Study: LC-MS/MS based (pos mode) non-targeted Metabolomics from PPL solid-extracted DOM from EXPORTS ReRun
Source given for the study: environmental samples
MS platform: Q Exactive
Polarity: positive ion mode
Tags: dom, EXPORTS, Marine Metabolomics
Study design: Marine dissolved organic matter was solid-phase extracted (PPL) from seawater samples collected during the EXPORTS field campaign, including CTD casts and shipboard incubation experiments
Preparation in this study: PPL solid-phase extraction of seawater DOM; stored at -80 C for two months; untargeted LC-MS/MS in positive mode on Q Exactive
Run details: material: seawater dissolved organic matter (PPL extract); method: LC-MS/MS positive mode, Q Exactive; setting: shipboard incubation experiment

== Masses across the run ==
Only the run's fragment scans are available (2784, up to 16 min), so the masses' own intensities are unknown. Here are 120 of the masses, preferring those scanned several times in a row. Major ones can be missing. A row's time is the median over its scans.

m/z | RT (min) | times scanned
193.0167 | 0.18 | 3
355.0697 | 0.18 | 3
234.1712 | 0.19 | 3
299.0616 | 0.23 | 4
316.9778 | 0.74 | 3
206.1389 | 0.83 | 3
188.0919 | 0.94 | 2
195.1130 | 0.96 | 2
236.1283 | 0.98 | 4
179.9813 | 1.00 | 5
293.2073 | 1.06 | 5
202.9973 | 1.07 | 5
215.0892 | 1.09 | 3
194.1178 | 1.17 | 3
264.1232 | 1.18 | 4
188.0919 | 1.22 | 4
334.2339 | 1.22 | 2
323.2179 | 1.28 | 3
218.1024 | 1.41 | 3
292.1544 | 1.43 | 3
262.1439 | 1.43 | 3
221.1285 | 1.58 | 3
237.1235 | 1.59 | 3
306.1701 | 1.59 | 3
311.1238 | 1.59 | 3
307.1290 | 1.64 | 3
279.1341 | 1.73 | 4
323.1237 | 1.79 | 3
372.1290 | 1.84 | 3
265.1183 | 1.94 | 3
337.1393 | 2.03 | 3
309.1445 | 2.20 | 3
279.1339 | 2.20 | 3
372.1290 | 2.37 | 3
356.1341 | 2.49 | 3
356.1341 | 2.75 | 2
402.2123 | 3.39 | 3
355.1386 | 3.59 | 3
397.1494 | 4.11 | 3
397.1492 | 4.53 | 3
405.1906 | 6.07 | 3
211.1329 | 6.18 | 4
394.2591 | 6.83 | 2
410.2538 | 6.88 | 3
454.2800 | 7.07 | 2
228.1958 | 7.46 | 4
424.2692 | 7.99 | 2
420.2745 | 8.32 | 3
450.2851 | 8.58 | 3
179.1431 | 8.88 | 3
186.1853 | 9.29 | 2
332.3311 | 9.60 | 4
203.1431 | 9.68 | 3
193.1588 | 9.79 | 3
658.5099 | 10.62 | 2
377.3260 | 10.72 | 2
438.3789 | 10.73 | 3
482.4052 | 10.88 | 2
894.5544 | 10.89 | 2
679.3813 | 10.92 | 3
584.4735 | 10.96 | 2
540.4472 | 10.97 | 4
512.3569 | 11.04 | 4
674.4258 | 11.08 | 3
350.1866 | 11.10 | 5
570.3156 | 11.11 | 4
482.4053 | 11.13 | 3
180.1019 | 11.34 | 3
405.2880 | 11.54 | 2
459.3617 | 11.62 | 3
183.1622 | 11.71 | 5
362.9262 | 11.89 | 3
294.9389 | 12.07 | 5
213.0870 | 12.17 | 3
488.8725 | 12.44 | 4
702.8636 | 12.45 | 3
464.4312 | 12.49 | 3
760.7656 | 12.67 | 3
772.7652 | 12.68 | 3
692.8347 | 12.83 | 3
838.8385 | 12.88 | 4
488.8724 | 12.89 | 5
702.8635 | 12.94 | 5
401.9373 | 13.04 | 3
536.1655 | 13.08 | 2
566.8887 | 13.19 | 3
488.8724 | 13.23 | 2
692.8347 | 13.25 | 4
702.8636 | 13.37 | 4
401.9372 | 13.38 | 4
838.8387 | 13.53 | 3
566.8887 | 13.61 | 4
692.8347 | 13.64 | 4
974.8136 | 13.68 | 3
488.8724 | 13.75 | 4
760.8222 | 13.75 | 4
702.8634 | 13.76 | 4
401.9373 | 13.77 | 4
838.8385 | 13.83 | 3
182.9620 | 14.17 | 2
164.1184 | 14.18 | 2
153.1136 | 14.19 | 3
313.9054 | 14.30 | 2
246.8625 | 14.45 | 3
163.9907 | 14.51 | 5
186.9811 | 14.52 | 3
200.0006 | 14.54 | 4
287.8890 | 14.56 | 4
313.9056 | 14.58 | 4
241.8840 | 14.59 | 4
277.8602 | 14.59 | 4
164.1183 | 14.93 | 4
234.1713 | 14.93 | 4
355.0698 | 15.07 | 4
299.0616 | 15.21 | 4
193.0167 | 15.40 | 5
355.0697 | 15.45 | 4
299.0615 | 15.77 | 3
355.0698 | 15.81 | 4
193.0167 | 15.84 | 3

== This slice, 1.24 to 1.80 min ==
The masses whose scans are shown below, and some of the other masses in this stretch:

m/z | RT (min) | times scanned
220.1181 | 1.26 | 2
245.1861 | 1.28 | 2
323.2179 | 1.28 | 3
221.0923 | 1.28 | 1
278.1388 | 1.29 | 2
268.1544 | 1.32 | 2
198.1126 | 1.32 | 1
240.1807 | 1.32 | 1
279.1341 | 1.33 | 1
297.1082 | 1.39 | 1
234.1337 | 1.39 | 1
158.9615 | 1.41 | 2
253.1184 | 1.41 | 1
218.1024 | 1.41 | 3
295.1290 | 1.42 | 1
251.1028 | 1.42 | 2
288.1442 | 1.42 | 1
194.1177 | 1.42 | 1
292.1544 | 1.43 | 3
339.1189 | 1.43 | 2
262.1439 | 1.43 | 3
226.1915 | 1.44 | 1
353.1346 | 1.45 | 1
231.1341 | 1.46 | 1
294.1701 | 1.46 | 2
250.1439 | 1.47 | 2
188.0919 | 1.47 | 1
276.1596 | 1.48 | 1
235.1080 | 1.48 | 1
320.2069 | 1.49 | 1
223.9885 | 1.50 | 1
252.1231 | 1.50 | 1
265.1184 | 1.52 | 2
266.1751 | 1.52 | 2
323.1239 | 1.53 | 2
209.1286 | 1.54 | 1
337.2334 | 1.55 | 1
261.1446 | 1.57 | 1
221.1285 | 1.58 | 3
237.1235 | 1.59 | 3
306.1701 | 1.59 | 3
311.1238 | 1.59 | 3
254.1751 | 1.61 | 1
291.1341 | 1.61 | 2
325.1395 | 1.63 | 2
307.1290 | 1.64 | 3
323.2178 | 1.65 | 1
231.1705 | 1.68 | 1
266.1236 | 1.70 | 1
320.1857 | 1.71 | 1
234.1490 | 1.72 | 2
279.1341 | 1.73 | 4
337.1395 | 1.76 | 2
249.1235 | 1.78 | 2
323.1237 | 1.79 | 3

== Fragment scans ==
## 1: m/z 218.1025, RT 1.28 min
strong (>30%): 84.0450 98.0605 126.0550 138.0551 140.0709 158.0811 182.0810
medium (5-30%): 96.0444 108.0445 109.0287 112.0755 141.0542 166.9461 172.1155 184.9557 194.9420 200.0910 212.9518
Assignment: The ion is C9H16NO5+.
Assigned peaks: m/z 182.0810 C9H12NO3+; m/z 158.0811 C7H12NO3+; m/z 141.0542 C7H9O3+; m/z 140.0709 C7H10NO2+; m/z 138.0551 C7H8NO2+; m/z 126.0550 C6H8NO2+; m/z 112.0755 C6H10NO+; m/z 109.0287 C6H5O2+; m/z 108.0445 C6H6NO+; m/z 98.0605 C5H8NO+; m/z 96.0444 C5H6NO+; m/z 84.0450 C4H6NO+
Chance of each structure: COCC1OC(O)C(NC(C)=O)C(O)C1O as [M+H-H2O]+ 18%; COC1C(CO)OC(O)C(NC(C)=O)C1O as [M+H-H2O]+ 4%; COC1C2COC(O2)C(NC(C)=O)C1O as [M+H]+ 3%; other 75%

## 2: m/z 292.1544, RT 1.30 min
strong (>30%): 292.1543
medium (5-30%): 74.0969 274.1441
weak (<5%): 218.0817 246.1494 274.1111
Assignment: Likely formula C16H21NO4 ([M+H]+, ion C16H22NO4+).
Assigned peaks: m/z 292.1543 C16H22NO4+ (precursor); m/z 274.1441 C16H20NO3+; m/z 246.1494 C15H20NO2+; m/z 218.0817 C12H12NO3+; m/z 74.0969 C4H12N+

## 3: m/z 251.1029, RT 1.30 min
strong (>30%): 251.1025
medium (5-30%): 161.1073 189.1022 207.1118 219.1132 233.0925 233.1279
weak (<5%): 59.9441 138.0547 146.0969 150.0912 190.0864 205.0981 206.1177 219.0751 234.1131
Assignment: The ion is C12H15N2O4+.
Assigned peaks: m/z 251.1025 C12H15N2O4+ (precursor); m/z 233.0925 C12H13N2O3+; m/z 205.0981 C11H13N2O2+; m/z 190.0864 C11H12NO2+; m/z 189.1022 C11H13N2O+; m/z 161.1073 C10H13N2+; m/z 150.0912 C9H12NO+; m/z 146.0969 C10H12N+; m/z 138.0547 C7H8NO2+

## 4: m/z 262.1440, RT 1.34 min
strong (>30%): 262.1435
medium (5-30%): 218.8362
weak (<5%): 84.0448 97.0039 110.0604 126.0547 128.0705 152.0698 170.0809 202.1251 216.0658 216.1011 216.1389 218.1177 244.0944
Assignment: The ion is C15H20NO3+. This scan alone may not settle the call.

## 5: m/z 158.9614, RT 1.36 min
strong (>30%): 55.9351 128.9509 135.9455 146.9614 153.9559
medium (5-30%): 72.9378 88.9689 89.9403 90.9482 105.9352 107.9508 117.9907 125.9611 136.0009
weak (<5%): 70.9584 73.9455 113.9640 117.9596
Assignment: Likely salt cluster ion.

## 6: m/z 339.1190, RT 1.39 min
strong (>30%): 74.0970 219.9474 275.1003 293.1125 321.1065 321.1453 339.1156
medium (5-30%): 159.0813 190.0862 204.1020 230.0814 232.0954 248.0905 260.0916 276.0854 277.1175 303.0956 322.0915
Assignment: Small ions: 74.0970 C4H12N+.

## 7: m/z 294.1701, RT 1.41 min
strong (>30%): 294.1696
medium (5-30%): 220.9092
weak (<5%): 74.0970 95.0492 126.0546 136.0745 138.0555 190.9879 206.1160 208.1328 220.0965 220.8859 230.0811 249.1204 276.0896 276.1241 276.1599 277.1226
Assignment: Ion formula probably C16H24NO4+. This scan alone may not settle the call.

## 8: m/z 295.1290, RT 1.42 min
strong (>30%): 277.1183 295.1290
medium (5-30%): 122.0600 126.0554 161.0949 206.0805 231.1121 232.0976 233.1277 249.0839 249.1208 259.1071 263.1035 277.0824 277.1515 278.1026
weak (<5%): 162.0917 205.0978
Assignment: The ion is C14H19N2O5+.
Assigned peaks: m/z 295.1290 C14H19N2O5+ (precursor); m/z 278.1026 C14H16NO5+; m/z 277.1183 C14H17N2O4+; m/z 263.1035 C13H15N2O4+; m/z 232.0976 C13H14NO3+; m/z 205.0978 C11H13N2O2+; m/z 162.0917 C10H12NO+; m/z 126.0554 C6H8NO2+; m/z 122.0600 C7H8NO+

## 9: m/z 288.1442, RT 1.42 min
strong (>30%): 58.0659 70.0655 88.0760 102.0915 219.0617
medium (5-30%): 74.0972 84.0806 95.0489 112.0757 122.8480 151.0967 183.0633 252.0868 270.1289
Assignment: The ion is C13H22NO6+.
Assigned peaks: m/z 151.0967 C6H15O4+; m/z 112.0757 C6H10NO+; m/z 102.0915 C5H12NO+; m/z 95.0489 C6H7O+; m/z 88.0760 C4H10NO+; m/z 84.0806 C5H10N+; m/z 74.0972 C4H12N+; m/z 70.0655 C4H8N+; m/z 58.0659 C3H8N+

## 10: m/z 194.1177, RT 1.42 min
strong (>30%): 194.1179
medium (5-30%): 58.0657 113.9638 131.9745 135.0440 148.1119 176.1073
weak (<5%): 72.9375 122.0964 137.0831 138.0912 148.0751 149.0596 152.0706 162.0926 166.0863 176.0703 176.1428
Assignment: The ion is C11H16NO2+.
Assigned peaks: m/z 194.1179 C11H16NO2+ (precursor); m/z 176.1073 C11H14NO+; m/z 166.0863 C9H12NO2+; m/z 162.0926 C10H12NO+; m/z 152.0706 C8H10NO2+; m/z 149.0596 C9H9O2+; m/z 148.1119 C10H14N+; m/z 148.0751 C9H10NO+; m/z 138.0912 C8H12NO+; m/z 137.0831 C8H11NO+•; m/z 135.0440 C8H7O2+; m/z 122.0964 C8H12N+; m/z 58.0657 C3H8N+

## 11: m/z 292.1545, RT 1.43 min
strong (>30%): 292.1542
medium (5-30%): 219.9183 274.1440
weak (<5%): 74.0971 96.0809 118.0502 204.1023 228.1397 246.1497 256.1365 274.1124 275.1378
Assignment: Likely formula C16H21NO4 ([M+H]+, ion C16H22NO4+).
Assigned peaks: m/z 292.1542 C16H22NO4+ (precursor); m/z 274.1440 C16H20NO3+; m/z 246.1497 C15H20NO2+; m/z 228.1397 C15H18NO+; m/z 204.1023 C12H14NO2+; m/z 118.0502 C4H8NO3+; m/z 96.0809 C6H10N+; m/z 74.0971 C4H12N+
Chance of each structure for C16H21NO4 [M+H]+: O=C1CC2CC3C(=O)C4(O)N5CCCC13C4(C2)C(O)CC5 18%; O=C1C=C2C(O)(CCCN3CCC4=CCC(O)CC423)CO1 12%; other 70%

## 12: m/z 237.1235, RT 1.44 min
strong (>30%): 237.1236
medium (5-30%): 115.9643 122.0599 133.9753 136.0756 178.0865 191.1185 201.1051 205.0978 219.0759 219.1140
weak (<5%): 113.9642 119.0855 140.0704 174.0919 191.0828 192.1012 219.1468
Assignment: The ion is C12H17N2O3+.
Assigned peaks: m/z 237.1236 C12H17N2O3+ (precursor); m/z 219.1140 C12H15N2O2+; m/z 205.0978 C11H13N2O2+; m/z 191.1185 C11H15N2O+; m/z 191.0828 C10H11N2O2+; m/z 178.0865 C10H12NO2+; m/z 174.0919 C11H12NO+; m/z 140.0704 C7H10NO2+; m/z 136.0756 C8H10NO+; m/z 122.0599 C7H8NO+; m/z 119.0855 C9H11+

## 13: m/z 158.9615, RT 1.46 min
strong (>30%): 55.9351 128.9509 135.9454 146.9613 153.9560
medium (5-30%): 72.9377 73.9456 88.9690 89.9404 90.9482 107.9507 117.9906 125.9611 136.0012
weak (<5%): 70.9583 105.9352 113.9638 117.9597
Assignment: Likely salt cluster ion.

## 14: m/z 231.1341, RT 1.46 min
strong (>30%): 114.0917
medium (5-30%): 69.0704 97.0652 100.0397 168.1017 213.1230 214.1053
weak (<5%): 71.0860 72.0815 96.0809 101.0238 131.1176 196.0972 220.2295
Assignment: The ion is C10H19N2O4+.
Assigned peaks: m/z 213.1230 C10H17N2O3+; m/z 196.0972 C10H14NO3+; m/z 168.1017 C9H14NO2+; m/z 114.0917 C6H12NO+; m/z 101.0238 C4H5O3+; m/z 100.0397 C4H6NO2+; m/z 97.0652 C6H9O+; m/z 72.0815 C4H10N+; m/z 69.0704 C5H9+
Chance of each structure for C10H18N2O4 [M+H]+: 4-[(6-amino-6-oxohexyl)amino]-4-oxobutanoic acid, NC(=O)CCCCCNC(=O)CCC(=O)O 18%; other 82%

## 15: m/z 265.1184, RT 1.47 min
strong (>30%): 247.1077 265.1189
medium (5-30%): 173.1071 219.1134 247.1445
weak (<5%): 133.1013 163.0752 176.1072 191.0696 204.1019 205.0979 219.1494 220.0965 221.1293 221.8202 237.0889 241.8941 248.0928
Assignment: The ion is C13H17N2O4+.
Assigned peaks: m/z 265.1189 C13H17N2O4+ (precursor); m/z 248.0928 C13H14NO4+; m/z 247.1077 C13H15N2O3+; m/z 221.1293 C12H17N2O2+; m/z 220.0965 C12H14NO3+; m/z 219.1134 C12H15N2O2+; m/z 205.0979 C11H13N2O2+; m/z 204.1019 C12H14NO2+; m/z 176.1072 C11H14NO+; m/z 173.1071 C11H13N2+; m/z 163.0752 C10H11O2+; m/z 133.1013 C10H13+

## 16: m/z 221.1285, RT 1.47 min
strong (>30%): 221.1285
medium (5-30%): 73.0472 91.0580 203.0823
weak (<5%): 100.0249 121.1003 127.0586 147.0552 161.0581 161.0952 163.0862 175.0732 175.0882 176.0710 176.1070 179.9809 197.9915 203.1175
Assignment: Ion formula probably C12H17N2O2+.

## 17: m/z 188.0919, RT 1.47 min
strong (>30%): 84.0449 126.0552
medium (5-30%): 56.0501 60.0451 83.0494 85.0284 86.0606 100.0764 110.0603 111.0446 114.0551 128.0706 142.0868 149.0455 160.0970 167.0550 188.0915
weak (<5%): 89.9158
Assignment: The ion is C8H14NO4+.
Assigned peaks: m/z 188.0915 C8H14NO4+ (precursor); m/z 160.0970 C7H14NO3+; m/z 142.0868 C7H12NO2+; m/z 128.0706 C6H10NO2+; m/z 126.0552 C6H8NO2+; m/z 114.0551 C5H8NO2+; m/z 111.0446 C6H7O2+; m/z 110.0603 C6H8NO+; m/z 100.0764 C5H10NO+; m/z 86.0606 C4H8NO+; m/z 85.0284 C4H5O2+; m/z 84.0449 C4H6NO+; m/z 83.0494 C5H7O+; m/z 60.0451 C2H6NO+; m/z 56.0501 C3H6N+

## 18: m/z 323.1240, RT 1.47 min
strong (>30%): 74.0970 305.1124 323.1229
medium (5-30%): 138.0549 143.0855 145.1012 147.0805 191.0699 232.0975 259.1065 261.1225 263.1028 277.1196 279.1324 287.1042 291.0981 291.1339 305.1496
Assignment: Ion formula probably C15H19N2O6+.
Assigned peaks: m/z 323.1229 C15H19N2O6+ (precursor); m/z 291.0981 C14H15N2O5+; m/z 287.1042 C15H15N2O4+; m/z 277.1196 C14H17N2O4+; m/z 263.1028 C13H15N2O4+; m/z 259.1065 C11H17NO6+•; m/z 232.0975 C13H14NO3+; m/z 191.0699 C11H11O3+; m/z 147.0805 C10H11O+; m/z 145.1012 C11H13+; m/z 143.0855 C11H11+; m/z 138.0549 C7H8NO2+; m/z 74.0970 C4H12N+

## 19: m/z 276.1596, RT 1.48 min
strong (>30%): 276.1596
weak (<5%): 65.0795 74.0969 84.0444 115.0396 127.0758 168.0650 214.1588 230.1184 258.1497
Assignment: The ion is C16H22NO3+.
Assigned peaks: m/z 276.1596 C16H22NO3+ (precursor); m/z 258.1497 C16H20NO2+; m/z 230.1184 C14H16NO2+; m/z 214.1588 C15H20N+; m/z 168.0650 C8H10NO3+; m/z 127.0758 C7H11O2+; m/z 115.0396 C5H7O3+; m/z 84.0444 C4H6NO+; m/z 74.0969 C4H12N+

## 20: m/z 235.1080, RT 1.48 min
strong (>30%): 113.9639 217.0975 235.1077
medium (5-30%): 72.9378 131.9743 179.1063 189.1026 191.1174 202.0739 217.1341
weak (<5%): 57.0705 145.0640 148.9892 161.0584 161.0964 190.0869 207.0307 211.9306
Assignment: The ion is C12H15N2O3+.
Assigned peaks: m/z 235.1077 C12H15N2O3+ (precursor); m/z 217.0975 C12H13N2O2+; m/z 191.1174 C11H15N2O+; m/z 190.0869 C11H12NO2+; m/z 189.1026 C11H13N2O+; m/z 179.1063 C11H15O2+; m/z 161.0964 C11H13O+; m/z 57.0705 C4H9+

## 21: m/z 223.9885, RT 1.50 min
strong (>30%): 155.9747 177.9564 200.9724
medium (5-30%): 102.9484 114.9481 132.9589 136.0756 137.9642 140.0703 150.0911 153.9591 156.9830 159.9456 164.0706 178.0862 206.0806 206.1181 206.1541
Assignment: Likely inorganic or metal-containing ion.

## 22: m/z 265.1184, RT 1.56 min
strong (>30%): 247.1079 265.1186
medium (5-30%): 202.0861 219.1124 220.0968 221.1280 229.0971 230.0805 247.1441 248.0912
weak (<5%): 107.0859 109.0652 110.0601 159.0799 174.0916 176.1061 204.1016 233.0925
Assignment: The ion is C13H17N2O4+.
Assigned peaks: m/z 265.1186 C13H17N2O4+ (precursor); m/z 247.1079 C13H15N2O3+; m/z 233.0925 C12H13N2O3+; m/z 229.0971 C13H13N2O2+; m/z 221.1280 C12H17N2O2+; m/z 220.0968 C12H14NO3+; m/z 219.1124 C12H15N2O2+; m/z 204.1016 C12H14NO2+; m/z 202.0861 C12H12NO2+; m/z 174.0916 C11H12NO+; m/z 159.0799 C11H11O+; m/z 110.0601 C6H8NO+; m/z 109.0652 C7H9O+; m/z 107.0859 C8H11+

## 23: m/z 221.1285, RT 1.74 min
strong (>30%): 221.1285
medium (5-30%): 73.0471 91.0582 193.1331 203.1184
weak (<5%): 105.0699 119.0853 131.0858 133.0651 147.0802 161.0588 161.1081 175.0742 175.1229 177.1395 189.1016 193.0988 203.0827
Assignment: The ion is C12H17N2O2+.
Assigned peaks: m/z 221.1285 C12H17N2O2+ (precursor); m/z 203.1184 C12H15N2O+; m/z 193.1331 C11H17N2O+; m/z 177.1395 C11H17N2+; m/z 175.1229 C11H15N2+; m/z 161.1081 C10H13N2+; m/z 147.0802 C10H11O+; m/z 133.0651 C9H9O+; m/z 131.0858 C10H11+; m/z 119.0853 C9H11+; m/z 105.0699 C8H9+

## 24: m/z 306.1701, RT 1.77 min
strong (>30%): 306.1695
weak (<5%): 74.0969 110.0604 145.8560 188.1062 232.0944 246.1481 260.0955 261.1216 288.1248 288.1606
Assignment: [M+H]+ of C17H23NO4; best candidate, uncertain: Lunacridine, COc1c(CC(O)C(C)C)c(=O)n(C)c2c(OC)cccc12.

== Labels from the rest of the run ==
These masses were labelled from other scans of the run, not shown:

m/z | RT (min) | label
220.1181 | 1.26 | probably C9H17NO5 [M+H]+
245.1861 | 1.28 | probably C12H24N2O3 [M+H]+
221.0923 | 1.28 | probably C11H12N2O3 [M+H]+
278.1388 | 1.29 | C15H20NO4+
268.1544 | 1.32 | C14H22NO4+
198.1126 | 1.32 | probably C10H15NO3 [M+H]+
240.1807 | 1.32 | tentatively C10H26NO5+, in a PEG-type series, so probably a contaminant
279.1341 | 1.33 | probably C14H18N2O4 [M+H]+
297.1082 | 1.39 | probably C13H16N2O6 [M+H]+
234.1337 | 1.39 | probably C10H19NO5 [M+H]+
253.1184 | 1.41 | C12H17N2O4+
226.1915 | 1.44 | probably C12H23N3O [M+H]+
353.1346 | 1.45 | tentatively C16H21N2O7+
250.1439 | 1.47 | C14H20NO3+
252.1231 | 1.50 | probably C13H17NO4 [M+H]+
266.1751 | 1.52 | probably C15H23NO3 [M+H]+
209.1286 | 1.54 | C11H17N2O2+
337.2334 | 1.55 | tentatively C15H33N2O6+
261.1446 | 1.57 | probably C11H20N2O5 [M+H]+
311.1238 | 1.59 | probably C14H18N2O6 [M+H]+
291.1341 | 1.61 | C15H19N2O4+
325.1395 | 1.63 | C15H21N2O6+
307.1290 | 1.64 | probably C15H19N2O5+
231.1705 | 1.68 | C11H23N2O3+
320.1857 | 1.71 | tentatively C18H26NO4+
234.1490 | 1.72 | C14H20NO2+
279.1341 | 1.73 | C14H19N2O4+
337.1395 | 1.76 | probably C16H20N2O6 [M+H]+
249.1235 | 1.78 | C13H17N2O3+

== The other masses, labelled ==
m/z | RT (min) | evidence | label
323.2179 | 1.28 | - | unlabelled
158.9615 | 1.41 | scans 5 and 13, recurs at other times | probably a salt cluster ion (perhaps background, or a peak's tail)
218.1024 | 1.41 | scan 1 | C9H16NO5+
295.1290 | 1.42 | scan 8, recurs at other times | C14H19N2O5+ (perhaps background, or a peak's tail)
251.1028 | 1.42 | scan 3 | C12H15N2O4+
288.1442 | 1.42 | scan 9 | C13H22NO6+
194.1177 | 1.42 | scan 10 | C11H16NO2+
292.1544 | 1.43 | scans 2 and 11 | probably C16H21NO4 [M+H]+
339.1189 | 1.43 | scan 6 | unlabelled
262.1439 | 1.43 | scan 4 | probably C15H20NO3+
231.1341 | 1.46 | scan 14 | C10H19N2O4+
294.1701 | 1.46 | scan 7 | tentatively C16H24NO4+
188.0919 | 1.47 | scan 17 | C8H14NO4+
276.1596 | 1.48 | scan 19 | C16H22NO3+
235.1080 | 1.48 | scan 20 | C12H15N2O3+
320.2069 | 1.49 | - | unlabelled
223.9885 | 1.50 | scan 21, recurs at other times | probably an inorganic or metal-containing ion (perhaps background, or a peak's tail)
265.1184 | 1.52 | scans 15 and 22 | C13H17N2O4+
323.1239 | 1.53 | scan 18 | tentatively C15H19N2O6+
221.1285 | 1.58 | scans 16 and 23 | tentatively C12H17N2O2+
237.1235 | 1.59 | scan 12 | C12H17N2O3+
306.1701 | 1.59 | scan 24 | tentatively Lunacridine, C17H23NO4 [M+H]+
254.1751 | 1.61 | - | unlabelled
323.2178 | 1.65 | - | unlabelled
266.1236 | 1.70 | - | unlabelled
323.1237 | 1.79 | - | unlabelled